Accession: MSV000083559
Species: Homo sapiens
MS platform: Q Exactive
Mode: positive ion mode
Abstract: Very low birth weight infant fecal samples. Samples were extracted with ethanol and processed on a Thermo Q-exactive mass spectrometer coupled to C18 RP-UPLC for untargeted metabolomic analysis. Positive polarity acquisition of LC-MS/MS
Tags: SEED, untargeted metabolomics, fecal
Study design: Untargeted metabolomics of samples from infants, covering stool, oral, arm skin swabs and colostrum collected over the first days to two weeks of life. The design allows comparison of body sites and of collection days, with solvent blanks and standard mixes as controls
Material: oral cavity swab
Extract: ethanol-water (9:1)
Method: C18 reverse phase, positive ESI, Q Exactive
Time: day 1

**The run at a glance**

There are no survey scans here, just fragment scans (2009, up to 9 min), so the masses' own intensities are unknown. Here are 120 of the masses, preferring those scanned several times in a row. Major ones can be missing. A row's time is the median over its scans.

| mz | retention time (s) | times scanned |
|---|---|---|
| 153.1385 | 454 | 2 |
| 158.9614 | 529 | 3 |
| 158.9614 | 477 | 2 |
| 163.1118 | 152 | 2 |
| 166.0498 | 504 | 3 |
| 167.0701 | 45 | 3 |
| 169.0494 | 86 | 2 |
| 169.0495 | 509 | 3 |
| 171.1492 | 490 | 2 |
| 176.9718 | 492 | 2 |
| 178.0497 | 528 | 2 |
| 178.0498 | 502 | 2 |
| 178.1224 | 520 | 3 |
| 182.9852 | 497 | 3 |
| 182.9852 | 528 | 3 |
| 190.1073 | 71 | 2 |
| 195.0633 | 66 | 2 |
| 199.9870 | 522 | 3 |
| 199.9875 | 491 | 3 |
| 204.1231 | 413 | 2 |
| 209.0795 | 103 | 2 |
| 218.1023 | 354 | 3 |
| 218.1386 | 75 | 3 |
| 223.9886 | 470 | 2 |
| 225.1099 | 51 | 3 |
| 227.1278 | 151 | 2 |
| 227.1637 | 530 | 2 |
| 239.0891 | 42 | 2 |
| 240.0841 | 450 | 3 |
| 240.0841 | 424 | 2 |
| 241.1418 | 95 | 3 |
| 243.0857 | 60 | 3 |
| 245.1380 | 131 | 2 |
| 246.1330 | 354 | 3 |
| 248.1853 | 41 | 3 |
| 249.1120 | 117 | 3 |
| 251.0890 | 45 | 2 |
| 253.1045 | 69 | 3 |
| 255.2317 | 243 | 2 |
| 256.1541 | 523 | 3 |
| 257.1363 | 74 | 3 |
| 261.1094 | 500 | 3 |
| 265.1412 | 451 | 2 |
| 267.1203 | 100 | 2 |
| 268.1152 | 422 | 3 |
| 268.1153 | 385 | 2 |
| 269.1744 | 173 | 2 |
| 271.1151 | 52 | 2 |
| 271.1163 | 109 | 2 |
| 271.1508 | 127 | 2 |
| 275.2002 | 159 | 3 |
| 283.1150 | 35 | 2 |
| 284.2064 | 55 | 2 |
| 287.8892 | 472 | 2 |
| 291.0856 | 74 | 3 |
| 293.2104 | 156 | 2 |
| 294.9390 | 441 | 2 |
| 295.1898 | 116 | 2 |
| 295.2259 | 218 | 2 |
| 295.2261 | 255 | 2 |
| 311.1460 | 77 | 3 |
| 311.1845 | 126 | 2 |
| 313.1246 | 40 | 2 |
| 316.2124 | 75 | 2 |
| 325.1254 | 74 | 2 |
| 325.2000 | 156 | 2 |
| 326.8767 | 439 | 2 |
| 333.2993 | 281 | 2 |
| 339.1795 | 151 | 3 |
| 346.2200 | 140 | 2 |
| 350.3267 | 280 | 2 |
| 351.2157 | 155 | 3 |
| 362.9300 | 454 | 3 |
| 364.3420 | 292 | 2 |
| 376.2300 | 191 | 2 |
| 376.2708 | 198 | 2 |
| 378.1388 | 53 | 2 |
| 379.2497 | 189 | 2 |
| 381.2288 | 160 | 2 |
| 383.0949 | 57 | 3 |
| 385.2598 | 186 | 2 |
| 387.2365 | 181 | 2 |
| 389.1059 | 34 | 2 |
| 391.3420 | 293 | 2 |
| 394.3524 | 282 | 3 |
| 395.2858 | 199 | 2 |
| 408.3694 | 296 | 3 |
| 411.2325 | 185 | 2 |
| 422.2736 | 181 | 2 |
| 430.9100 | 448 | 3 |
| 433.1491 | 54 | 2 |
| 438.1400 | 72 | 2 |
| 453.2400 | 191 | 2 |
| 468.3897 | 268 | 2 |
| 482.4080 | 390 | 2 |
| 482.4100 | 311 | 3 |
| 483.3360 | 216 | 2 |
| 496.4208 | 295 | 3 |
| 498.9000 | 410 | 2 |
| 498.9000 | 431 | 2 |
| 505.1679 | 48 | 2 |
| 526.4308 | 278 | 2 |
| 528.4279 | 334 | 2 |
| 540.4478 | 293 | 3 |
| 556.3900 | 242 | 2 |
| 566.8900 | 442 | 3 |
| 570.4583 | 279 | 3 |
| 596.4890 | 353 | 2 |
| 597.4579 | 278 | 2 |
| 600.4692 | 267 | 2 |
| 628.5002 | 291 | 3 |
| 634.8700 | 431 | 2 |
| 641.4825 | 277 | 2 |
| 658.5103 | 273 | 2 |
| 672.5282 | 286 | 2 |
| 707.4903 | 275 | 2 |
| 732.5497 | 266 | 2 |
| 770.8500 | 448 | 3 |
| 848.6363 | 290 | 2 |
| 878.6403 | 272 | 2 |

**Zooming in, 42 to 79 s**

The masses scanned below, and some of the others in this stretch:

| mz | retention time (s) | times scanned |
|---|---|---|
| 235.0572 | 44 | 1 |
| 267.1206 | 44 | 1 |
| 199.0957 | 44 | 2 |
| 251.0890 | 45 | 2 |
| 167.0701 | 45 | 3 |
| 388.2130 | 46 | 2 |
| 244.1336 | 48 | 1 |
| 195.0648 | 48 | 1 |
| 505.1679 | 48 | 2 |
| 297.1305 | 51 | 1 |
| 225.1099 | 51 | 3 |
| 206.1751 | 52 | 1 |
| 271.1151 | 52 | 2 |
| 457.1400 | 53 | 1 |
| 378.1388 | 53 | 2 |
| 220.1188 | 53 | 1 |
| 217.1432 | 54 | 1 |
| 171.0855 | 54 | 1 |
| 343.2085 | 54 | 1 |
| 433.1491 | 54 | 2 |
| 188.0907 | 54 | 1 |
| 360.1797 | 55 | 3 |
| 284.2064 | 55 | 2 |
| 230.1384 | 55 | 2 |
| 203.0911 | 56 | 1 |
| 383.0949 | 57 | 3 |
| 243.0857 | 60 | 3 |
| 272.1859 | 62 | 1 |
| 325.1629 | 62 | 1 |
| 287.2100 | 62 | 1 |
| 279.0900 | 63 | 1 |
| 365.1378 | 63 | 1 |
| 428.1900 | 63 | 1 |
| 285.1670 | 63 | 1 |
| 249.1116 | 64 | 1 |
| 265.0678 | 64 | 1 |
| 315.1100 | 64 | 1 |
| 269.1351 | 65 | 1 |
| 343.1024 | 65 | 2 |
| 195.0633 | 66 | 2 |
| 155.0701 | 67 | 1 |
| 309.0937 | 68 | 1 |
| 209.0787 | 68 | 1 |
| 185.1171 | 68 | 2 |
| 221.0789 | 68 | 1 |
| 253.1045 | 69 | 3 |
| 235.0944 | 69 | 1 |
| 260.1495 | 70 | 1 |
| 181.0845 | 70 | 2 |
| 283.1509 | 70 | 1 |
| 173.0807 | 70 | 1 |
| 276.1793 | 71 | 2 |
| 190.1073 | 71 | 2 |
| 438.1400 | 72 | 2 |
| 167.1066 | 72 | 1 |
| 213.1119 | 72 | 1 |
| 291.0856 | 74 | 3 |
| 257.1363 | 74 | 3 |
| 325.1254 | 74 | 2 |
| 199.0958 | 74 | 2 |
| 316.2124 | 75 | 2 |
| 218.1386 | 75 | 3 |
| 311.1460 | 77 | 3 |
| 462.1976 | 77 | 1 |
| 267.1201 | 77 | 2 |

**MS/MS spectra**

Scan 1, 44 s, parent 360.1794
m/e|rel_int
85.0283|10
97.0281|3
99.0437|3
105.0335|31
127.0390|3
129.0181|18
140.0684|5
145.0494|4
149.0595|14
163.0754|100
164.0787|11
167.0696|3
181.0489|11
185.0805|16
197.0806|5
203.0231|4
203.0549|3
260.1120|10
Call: Ion C20H26NO5+, likely [M+NH4]+ of C20H22O5; structure open. (p = 0.91).
Assigned peaks: 85.0283 C4H5O2+; 105.0335 C7H5O+; 129.0181 C5H5O4+; 145.0494 C6H9O4+; 149.0595 C9H9O2+; 163.0754 C10H11O2+; 181.0489 C9H9O4+; 185.0805 C9H13O4+; 197.0806 C10H13O4+

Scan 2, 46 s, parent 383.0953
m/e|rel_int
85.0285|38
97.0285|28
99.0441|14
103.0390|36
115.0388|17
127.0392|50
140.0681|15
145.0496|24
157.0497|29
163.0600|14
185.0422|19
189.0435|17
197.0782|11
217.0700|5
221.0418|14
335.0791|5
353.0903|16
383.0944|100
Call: Ion C15H20NaO10+, likely [M+Na]+ of C15H20O10; structure open. (p = 0.71).
Assigned peaks: 85.0285 C4H5O2+; 97.0285 C5H5O2+; 99.0441 C5H7O2+; 103.0390 C4H7O3+; 115.0388 C5H7O3+; 127.0392 C6H7O3+; 145.0496 C6H9O4+; 157.0497 C7H9O4+; 163.0600 C6H11O5+; 185.0422 C6H10NaO5+; 197.0782 C8H14NaO4+; 217.0700 C9H13O6+; 221.0418 C9H10NaO5+; 383.0944 precursor

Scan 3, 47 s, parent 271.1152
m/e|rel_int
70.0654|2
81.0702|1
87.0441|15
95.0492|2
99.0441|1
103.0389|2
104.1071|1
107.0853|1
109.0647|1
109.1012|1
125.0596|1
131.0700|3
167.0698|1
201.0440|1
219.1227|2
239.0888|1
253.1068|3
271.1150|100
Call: By mass alone: 109.1012 C8H13+, 104.1071 C5H14NO+, 103.0389 C4H7O3+, 87.0441 C4H7O2+, 70.0654 C4H8N+.

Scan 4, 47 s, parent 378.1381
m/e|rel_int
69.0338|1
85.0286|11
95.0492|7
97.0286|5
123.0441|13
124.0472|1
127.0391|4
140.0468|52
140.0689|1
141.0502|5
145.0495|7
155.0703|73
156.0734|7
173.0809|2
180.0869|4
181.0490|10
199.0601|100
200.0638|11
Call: Comes out with scan 2, and together they fit one molecule, C15H20O10, as [M+Na]+ there and [M+NH4]+ here. Glucosyringic acid, COc1cc(C(=O)O)cc(OC)c1OC1OC(CO)C(O)C(O)C1O or a close isomer (C15H20O10, [M+NH4]+). (p = 0.94). Class: Tannins.
Candidates for C15H20O10 [M+NH4]+, with the chance of each: Glucosyringic acid, COc1cc(C(=O)O)cc(OC)c1OC1OC(CO)C(O)C(O)C1O, p=0.40; Benzoic acid + 1O, 2MeO, O-Hex, COc1cc(C(=O)OC2OC(CO)C(O)C(O)C2O)cc(OC)c1O, p=0.12; other, p=0.48
Assigned peaks: 85.0286 C4H5O2+; 95.0492 C6H7O+; 97.0286 C5H5O2+; 123.0441 C7H7O2+; 140.0468 C7H8O3+•; 145.0495 C6H9O4+; 155.0703 C8H11O3+; 180.0869 C6H14NO5+; 181.0490 C9H9O4+; 199.0601 C9H11O5+

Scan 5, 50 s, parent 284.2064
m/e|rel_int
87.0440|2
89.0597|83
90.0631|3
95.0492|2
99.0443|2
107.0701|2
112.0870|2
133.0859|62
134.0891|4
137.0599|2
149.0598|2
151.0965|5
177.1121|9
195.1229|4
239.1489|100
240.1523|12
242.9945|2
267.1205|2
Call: [M+NH4]+ of C12H26O6; best candidate, uncertain: 3,6,9,12,15-Pentaoxaheptadecan-1-ol, CCOCCOCCOCCOCCOCCO. (p = 0.55).
Candidates for C12H26O6 [M+NH4]+, with the chance of each: 3,6,9,12,15-Pentaoxaheptadecan-1-ol, CCOCCOCCOCCOCCOCCO, p=0.55; other, p=0.45
Assigned peaks: 89.0597 C4H9O2+; 151.0965 C6H15O4+; 239.1489 C10H23O6+

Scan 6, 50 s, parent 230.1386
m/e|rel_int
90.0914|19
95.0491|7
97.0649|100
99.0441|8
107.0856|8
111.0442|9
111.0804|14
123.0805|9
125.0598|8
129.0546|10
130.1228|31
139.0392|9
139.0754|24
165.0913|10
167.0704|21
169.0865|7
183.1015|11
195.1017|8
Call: The ion is C11H20NO4+. (p = 1.00).
Assigned peaks: 95.0491 C6H7O+; 97.0649 C6H9O+; 99.0441 C5H7O2+; 107.0856 C8H11+; 111.0442 C6H7O2+; 111.0804 C7H11O+; 125.0598 C7H9O2+; 129.0546 C6H9O3+; 139.0754 C8H11O2+; 165.0913 C10H13O2+; 167.0704 C9H11O3+; 169.0865 C9H13O3+; 183.1015 C10H15O3+; 195.1017 C11H15O3+

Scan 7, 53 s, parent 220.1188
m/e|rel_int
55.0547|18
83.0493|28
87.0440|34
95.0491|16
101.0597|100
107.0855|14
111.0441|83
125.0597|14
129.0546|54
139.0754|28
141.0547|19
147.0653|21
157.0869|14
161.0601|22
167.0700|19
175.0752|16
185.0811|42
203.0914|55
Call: Ion C9H18NO5+, likely [M+NH4]+ of C9H14O5; structure open. (p = 0.96).
Assigned peaks: 55.0547 C4H7+; 83.0493 C5H7O+; 87.0440 C4H7O2+; 95.0491 C6H7O+; 101.0597 C5H9O2+; 107.0855 C8H11+; 111.0441 C6H7O2+; 125.0597 C7H9O2+; 129.0546 C6H9O3+; 139.0754 C8H11O2+; 141.0547 C7H9O3+; 147.0653 C6H11O4+; 157.0869 C8H13O3+; 167.0700 C9H11O3+; 185.0811 C9H13O4+; 203.0914 C9H15O5+

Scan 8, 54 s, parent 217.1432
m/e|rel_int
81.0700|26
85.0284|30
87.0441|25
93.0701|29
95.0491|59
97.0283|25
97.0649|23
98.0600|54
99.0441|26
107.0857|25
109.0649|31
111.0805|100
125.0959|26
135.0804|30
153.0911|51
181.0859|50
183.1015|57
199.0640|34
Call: Ion C11H21O4+, likely [M+H]+ of C11H20O4; structure open. (p = 0.92).
Assigned peaks: 81.0700 C6H9+; 85.0284 C4H5O2+; 87.0441 C4H7O2+; 93.0701 C7H9+; 95.0491 C6H7O+; 97.0283 C5H5O2+; 97.0649 C6H9O+; 99.0441 C5H7O2+; 107.0857 C8H11+; 109.0649 C7H9O+; 111.0805 C7H11O+; 153.0911 C9H13O2+; 183.1015 C10H15O3+

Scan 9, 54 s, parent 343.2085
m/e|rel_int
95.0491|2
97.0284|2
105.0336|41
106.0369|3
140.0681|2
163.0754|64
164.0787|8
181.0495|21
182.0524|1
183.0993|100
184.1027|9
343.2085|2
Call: The ion is C16H32NaO6+. (p = 0.97).
Assigned peaks: 105.0336 C7H5O+; 163.0754 C10H11O2+; 183.0993 C8H16NaO3+; 343.2085 precursor

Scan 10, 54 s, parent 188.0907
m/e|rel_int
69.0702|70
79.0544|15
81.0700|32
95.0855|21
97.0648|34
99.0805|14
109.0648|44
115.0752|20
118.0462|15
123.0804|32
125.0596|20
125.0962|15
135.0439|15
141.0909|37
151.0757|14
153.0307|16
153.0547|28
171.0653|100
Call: Ion C8H14NO4+, likely [M+NH4]+ of C8H10O4; structure open. (p = 0.96).
Assigned peaks: 69.0702 C5H9+; 79.0544 C6H7+; 81.0700 C6H9+; 95.0855 C7H11+; 97.0648 C6H9O+; 99.0805 C6H11O+; 109.0648 C7H9O+; 115.0752 C6H11O2+; 125.0596 C7H9O2+; 135.0439 C8H7O2+; 153.0547 C8H9O3+; 171.0653 C8H11O4+

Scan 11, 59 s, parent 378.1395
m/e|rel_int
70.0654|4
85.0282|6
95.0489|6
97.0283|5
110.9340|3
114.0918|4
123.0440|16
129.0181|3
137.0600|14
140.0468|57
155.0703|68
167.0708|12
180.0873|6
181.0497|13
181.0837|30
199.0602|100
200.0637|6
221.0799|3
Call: This mass peaks at the same time as that of scan 2, and the two masses fit one molecule, C15H20O10, as [M+Na]+ there and [M+NH4]+ here. Glucosyringic acid, COc1cc(C(=O)O)cc(OC)c1OC1OC(CO)C(O)C(O)C1O or a close isomer (C15H20O10, [M+NH4]+). (p = 0.91).
Candidates for C15H20O10 [M+NH4]+, with the chance of each: Glucosyringic acid, COc1cc(C(=O)O)cc(OC)c1OC1OC(CO)C(O)C(O)C1O, p=0.39; Benzoic acid + 1O, 2MeO, O-Hex, COc1cc(C(=O)OC2OC(CO)C(O)C(O)C2O)cc(OC)c1O, p=0.12; other, p=0.49
Assigned peaks: 85.0282 C4H5O2+; 95.0489 C6H7O+; 97.0283 C5H5O2+; 123.0440 C7H7O2+; 137.0600 C8H9O2+; 140.0468 C7H8O3+•; 155.0703 C8H11O3+; 167.0708 C9H11O3+; 180.0873 C6H14NO5+; 181.0497 C9H9O4+; 199.0602 C9H11O5+

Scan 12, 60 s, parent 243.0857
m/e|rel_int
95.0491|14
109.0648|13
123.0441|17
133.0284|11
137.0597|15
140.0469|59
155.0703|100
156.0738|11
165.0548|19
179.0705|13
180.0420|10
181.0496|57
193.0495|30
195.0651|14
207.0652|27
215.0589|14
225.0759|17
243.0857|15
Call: Ion C11H15O6+, likely [M+H]+ of C11H14O6; structure open. (p = 0.97). Class: Organooxygen compounds.
Candidates for C11H14O6 [M+H]+, with the chance of each: 2,3-dihydroxy-1-(4-hydroxy-3,5-dimethoxyphenyl)propan-1-one, COc1cc(C(=O)C(O)CO)cc(OC)c1O, p=0.48; methyl 2-hydroxy-2-(4-hydroxy-3,5-dimethoxyphenyl)acetate, COC(=O)C(O)c1cc(OC)c(O)c(OC)c1, p=0.04; other, p=0.48
Assigned peaks: 95.0491 C6H7O+; 109.0648 C7H9O+; 123.0441 C7H7O2+; 133.0284 C8H5O2+; 137.0597 C8H9O2+; 140.0469 C7H8O3+•; 155.0703 C8H11O3+; 165.0548 C9H9O3+; 179.0705 C10H11O3+; 180.0420 C9H8O4+•; 181.0496 C9H9O4+; 193.0495 C10H9O4+; 195.0651 C10H11O4+; 207.0652 C11H11O4+; 225.0759 C11H13O5+; 243.0857 precursor

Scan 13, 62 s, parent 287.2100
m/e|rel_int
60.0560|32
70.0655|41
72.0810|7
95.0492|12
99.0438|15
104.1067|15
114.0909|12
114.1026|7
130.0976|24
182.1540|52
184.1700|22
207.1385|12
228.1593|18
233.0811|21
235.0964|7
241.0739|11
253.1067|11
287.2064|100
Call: By mass alone: 104.1067 C5H14NO+, 72.0810 C4H10N+, 70.0655 C4H8N+. Formula candidates: C18H27N2O+, score 0.22.

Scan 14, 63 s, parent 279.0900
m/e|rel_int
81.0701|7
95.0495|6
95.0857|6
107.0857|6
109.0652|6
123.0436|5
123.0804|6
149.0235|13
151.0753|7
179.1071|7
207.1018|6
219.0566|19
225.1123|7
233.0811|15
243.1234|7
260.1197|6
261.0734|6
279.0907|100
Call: By mass alone: 109.0652 C7H9O+, 107.0857 C8H11+, 95.0857 C7H11+, 95.0495 C6H7O+, 81.0701 C6H9+.

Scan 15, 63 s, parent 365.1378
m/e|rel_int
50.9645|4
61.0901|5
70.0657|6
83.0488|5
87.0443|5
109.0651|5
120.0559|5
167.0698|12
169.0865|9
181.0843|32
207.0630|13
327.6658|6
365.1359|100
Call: By mass alone: 109.0651 C7H9O+, 87.0443 C4H7O2+, 70.0657 C4H8N+.

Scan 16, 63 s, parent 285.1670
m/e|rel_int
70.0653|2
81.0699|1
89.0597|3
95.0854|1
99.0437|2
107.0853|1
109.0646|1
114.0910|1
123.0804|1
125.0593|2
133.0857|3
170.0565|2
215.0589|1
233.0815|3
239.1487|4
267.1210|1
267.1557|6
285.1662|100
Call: Mass differences fit H2O to 267.1557. By mass alone: 107.0853 C8H11+, 95.0854 C7H11+, 89.0597 C4H9O2+, 81.0699 C6H9+, 70.0653 C4H8N+.

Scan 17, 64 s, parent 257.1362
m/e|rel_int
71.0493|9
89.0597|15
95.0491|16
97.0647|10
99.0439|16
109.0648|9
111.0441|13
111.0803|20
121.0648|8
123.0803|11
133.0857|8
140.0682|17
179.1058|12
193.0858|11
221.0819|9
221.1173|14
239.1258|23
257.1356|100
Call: Mass differences fit H2O to 239.1258. By mass alone: 89.0597 C4H9O2+.

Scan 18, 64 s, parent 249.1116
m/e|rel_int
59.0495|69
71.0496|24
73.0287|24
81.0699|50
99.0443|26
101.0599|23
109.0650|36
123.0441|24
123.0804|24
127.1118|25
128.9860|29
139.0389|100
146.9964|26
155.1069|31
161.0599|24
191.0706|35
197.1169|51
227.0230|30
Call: Ion C14H17O4+, likely [M+H]+ of C14H16O4; structure open. (p = 0.75).
Assigned peaks: 59.0495 C3H7O+; 71.0496 C4H7O+; 73.0287 C3H5O2+; 81.0699 C6H9+; 99.0443 C5H7O2+; 101.0599 C5H9O2+; 109.0650 C7H9O+; 123.0441 C7H7O2+; 139.0389 C7H7O3+; 161.0599 C10H9O2+; 191.0706 C11H11O3+

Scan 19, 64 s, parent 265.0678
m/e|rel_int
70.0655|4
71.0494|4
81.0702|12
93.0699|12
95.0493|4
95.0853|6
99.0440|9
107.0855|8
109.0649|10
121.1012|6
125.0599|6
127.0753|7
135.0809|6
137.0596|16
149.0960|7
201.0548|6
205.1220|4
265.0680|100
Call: Comes out with scan 12, and together they fit one molecule, C11H14O6, as [M+H]+ there and [M+Na]+ here. Going by this scan only: By mass alone: 107.0855 C8H11+, 95.0853 C7H11+, 93.0699 C7H9+, 81.0702 C6H9+.

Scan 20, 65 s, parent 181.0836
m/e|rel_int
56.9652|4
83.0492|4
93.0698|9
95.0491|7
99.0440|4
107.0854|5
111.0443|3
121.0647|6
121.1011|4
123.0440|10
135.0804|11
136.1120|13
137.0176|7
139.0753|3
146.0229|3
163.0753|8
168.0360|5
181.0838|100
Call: Tentative composition C8H14NaO3+. A better scan would help confirm this.

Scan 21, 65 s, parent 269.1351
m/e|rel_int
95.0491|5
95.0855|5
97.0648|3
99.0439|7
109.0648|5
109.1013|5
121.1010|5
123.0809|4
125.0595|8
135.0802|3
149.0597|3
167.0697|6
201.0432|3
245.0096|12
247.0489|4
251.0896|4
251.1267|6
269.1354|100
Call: By mass alone: 109.1013 C8H13+, 95.0855 C7H11+.

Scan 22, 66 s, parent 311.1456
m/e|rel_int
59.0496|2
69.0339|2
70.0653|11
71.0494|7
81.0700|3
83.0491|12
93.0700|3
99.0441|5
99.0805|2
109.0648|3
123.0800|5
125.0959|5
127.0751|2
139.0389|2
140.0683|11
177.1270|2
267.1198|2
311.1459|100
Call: By mass alone: 93.0700 C7H9+, 81.0700 C6H9+, 70.0653 C4H8N+, 69.0339 C4H5O+, 59.0496 C3H7O+.

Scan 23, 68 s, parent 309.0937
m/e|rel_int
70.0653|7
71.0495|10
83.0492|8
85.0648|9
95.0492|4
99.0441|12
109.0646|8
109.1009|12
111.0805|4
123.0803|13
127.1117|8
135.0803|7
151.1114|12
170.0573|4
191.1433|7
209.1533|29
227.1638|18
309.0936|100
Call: By mass alone: 109.1009 C8H13+, 71.0495 C4H7O+, 70.0653 C4H8N+.

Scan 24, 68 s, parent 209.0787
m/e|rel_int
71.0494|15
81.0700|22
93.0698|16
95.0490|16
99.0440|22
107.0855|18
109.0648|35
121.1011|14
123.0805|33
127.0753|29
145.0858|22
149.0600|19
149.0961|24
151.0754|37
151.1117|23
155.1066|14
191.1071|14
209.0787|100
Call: Tentative composition C9H14NaO4+. Another ion of the same compound would help confirm this. (p = 0.68).
Assigned peaks: 71.0494 C4H7O+; 81.0700 C6H9+; 93.0698 C7H9+; 95.0490 C6H7O+; 99.0440 C5H7O2+; 107.0855 C8H11+; 109.0648 C7H9O+; 127.0753 C7H11O2+; 145.0858 C7H13O3+; 149.0600 C9H9O2+; 151.0754 C9H11O2+; 209.0787 precursor

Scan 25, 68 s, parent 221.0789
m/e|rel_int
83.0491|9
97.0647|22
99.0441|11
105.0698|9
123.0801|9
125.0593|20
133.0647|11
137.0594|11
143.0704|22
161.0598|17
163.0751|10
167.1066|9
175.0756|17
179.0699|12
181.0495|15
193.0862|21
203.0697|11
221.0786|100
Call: Tentative composition C10H14NaO4+. (p = 0.61).
Candidates for C10H14O4 [M+Na]+, with the chance of each: 3,4-diacetylhexane-2,5-dione, CC(=O)C(C(C)=O)C(C(C)=O)C(C)=O, p=0.10; other, p=0.90
Assigned peaks: 83.0491 C5H7O+; 97.0647 C6H9O+; 99.0441 C5H7O2+; 105.0698 C8H9+; 125.0593 C7H9O2+; 133.0647 C9H9O+; 137.0594 C8H9O2+; 143.0704 C7H11O3+; 161.0598 C10H9O2+; 163.0751 C10H11O2+; 179.0699 C10H11O3+; 221.0786 precursor

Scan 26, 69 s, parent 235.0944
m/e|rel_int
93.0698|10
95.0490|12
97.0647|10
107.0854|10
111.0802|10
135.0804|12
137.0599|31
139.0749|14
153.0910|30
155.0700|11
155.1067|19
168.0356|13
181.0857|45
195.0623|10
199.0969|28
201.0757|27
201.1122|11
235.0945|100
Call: Tentative composition C11H16NaO4+. Another ion of the same compound would help confirm this. (p = 0.84).
Assigned peaks: 93.0698 C7H9+; 95.0490 C6H7O+; 97.0647 C6H9O+; 107.0854 C8H11+; 111.0802 C7H11O+; 137.0599 C8H9O2+; 139.0749 C8H11O2+; 153.0910 C9H13O2+; 155.0700 C8H11O3+; 155.1067 C9H15O2+; 181.0857 C10H13O3+; 195.0623 C8H12NaO4+; 199.0969 C10H15O4+; 235.0945 precursor

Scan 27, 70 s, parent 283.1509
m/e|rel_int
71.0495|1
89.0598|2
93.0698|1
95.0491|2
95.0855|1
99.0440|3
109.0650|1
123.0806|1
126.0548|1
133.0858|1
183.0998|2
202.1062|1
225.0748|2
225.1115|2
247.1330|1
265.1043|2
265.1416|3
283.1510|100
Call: Tentative composition C13H24NaO5+. (p = 0.76).
Assigned peaks: 71.0495 C4H7O+; 89.0598 C4H9O2+; 93.0698 C7H9+; 95.0491 C6H7O+; 95.0855 C7H11+; 99.0440 C5H7O2+; 109.0650 C7H9O+; 183.0998 C8H16NaO3+; 225.0748 C9H14NaO5+; 265.1416 C13H22NaO4+; 283.1510 precursor

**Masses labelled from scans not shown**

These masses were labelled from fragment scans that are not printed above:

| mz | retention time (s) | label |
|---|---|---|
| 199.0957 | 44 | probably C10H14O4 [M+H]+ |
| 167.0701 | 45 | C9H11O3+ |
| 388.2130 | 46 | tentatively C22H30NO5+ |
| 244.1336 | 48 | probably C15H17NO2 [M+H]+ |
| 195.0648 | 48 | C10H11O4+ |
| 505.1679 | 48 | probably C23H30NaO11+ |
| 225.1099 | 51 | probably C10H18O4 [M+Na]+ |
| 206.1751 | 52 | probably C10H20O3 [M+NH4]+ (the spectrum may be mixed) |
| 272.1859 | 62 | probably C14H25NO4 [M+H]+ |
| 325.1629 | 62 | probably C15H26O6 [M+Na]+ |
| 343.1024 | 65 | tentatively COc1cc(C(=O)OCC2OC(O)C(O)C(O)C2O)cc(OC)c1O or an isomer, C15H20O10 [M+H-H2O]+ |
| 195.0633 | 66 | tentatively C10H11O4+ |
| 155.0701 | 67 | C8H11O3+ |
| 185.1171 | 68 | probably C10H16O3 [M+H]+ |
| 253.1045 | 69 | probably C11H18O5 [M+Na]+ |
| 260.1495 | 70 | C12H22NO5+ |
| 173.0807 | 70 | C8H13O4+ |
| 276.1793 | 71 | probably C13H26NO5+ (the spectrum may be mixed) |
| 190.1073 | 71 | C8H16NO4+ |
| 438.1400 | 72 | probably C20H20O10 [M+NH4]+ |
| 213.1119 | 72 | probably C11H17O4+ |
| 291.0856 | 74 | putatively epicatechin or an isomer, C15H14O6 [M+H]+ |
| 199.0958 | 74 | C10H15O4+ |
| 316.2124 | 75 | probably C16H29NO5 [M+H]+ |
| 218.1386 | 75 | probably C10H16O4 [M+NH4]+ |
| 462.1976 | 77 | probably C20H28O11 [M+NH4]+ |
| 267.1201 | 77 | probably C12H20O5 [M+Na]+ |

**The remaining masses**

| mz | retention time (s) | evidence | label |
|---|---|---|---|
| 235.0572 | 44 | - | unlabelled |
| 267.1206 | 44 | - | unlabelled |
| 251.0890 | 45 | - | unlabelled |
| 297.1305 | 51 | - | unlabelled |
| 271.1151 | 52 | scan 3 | unlabelled |
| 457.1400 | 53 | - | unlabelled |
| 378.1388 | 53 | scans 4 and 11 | Glucosyringic acid or an isomer, C15H20O10 [M+NH4]+ |
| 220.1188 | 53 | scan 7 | probably C9H14O5 [M+NH4]+ |
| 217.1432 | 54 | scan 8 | probably C11H20O4 [M+H]+ |
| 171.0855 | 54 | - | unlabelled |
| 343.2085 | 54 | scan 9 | C16H32NaO6+ |
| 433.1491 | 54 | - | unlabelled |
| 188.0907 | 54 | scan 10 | probably C8H10O4 [M+NH4]+ |
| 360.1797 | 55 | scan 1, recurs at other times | probably C20H22O5 [M+NH4]+ (perhaps background, or a peak's tail) |
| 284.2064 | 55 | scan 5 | tentatively 3,6,9,12,15-Pentaoxaheptadecan-1-ol, C12H26O6 [M+NH4]+, usually a lab contaminant |
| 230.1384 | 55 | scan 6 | C11H20NO4+ |
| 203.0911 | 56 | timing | probably [M+H]+ of the molecule that gives 220.1188 (C9H14O5) |
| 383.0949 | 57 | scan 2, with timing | probably [M+Na]+ of the molecule that gives 378.1388 (Glucosyringic acid or an isomer) |
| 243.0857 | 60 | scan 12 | probably C11H14O6 [M+H]+ |
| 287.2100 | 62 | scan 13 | unlabelled |
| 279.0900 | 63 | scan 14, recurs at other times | unlabelled (perhaps background, or a peak's tail) |
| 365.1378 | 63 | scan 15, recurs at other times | unlabelled (perhaps background, or a peak's tail) |
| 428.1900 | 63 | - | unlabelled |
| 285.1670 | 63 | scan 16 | unlabelled |
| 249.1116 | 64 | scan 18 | probably C14H16O4 [M+H]+ |
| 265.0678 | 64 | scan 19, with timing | probably [M+Na]+ of the molecule that gives 243.0857 (C11H14O6) |
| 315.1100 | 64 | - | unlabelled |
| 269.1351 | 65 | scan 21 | unlabelled |
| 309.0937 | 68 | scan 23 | unlabelled |
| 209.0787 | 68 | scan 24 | tentatively C9H14NaO4+ |
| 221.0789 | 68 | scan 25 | tentatively C10H14NaO4+ |
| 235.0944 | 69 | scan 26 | tentatively C11H16NaO4+ |
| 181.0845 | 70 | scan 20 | tentatively C8H14NaO3+ |
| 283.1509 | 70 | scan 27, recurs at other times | tentatively C13H24NaO5+ (perhaps background, or a peak's tail) |
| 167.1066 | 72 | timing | probably [M+H-H2O]+ of the molecule that gives 185.1171 (C10H16O3) |
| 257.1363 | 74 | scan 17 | unlabelled |
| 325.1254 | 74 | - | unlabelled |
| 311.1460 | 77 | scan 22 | unlabelled |

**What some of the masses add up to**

- At 53 s, 2 masses probably come from one molecule, Glucosyringic acid or an isomer (C15H20O10): 378.1388 [M+NH4]+ and 383.0949 [M+Na]+.
- At 53 s, 2 masses probably come from one molecule, C9H14O5: 220.1188 [M+NH4]+ and 203.0911 [M+H]+.
- At 60 s, 2 masses probably come from one molecule, C11H14O6: 243.0857 [M+H]+ and 265.0678 [M+Na]+.
- At 68 s, 2 masses probably come from one molecule, C10H16O3: 185.1171 [M+H]+ and 167.1066 [M+H-H2O]+.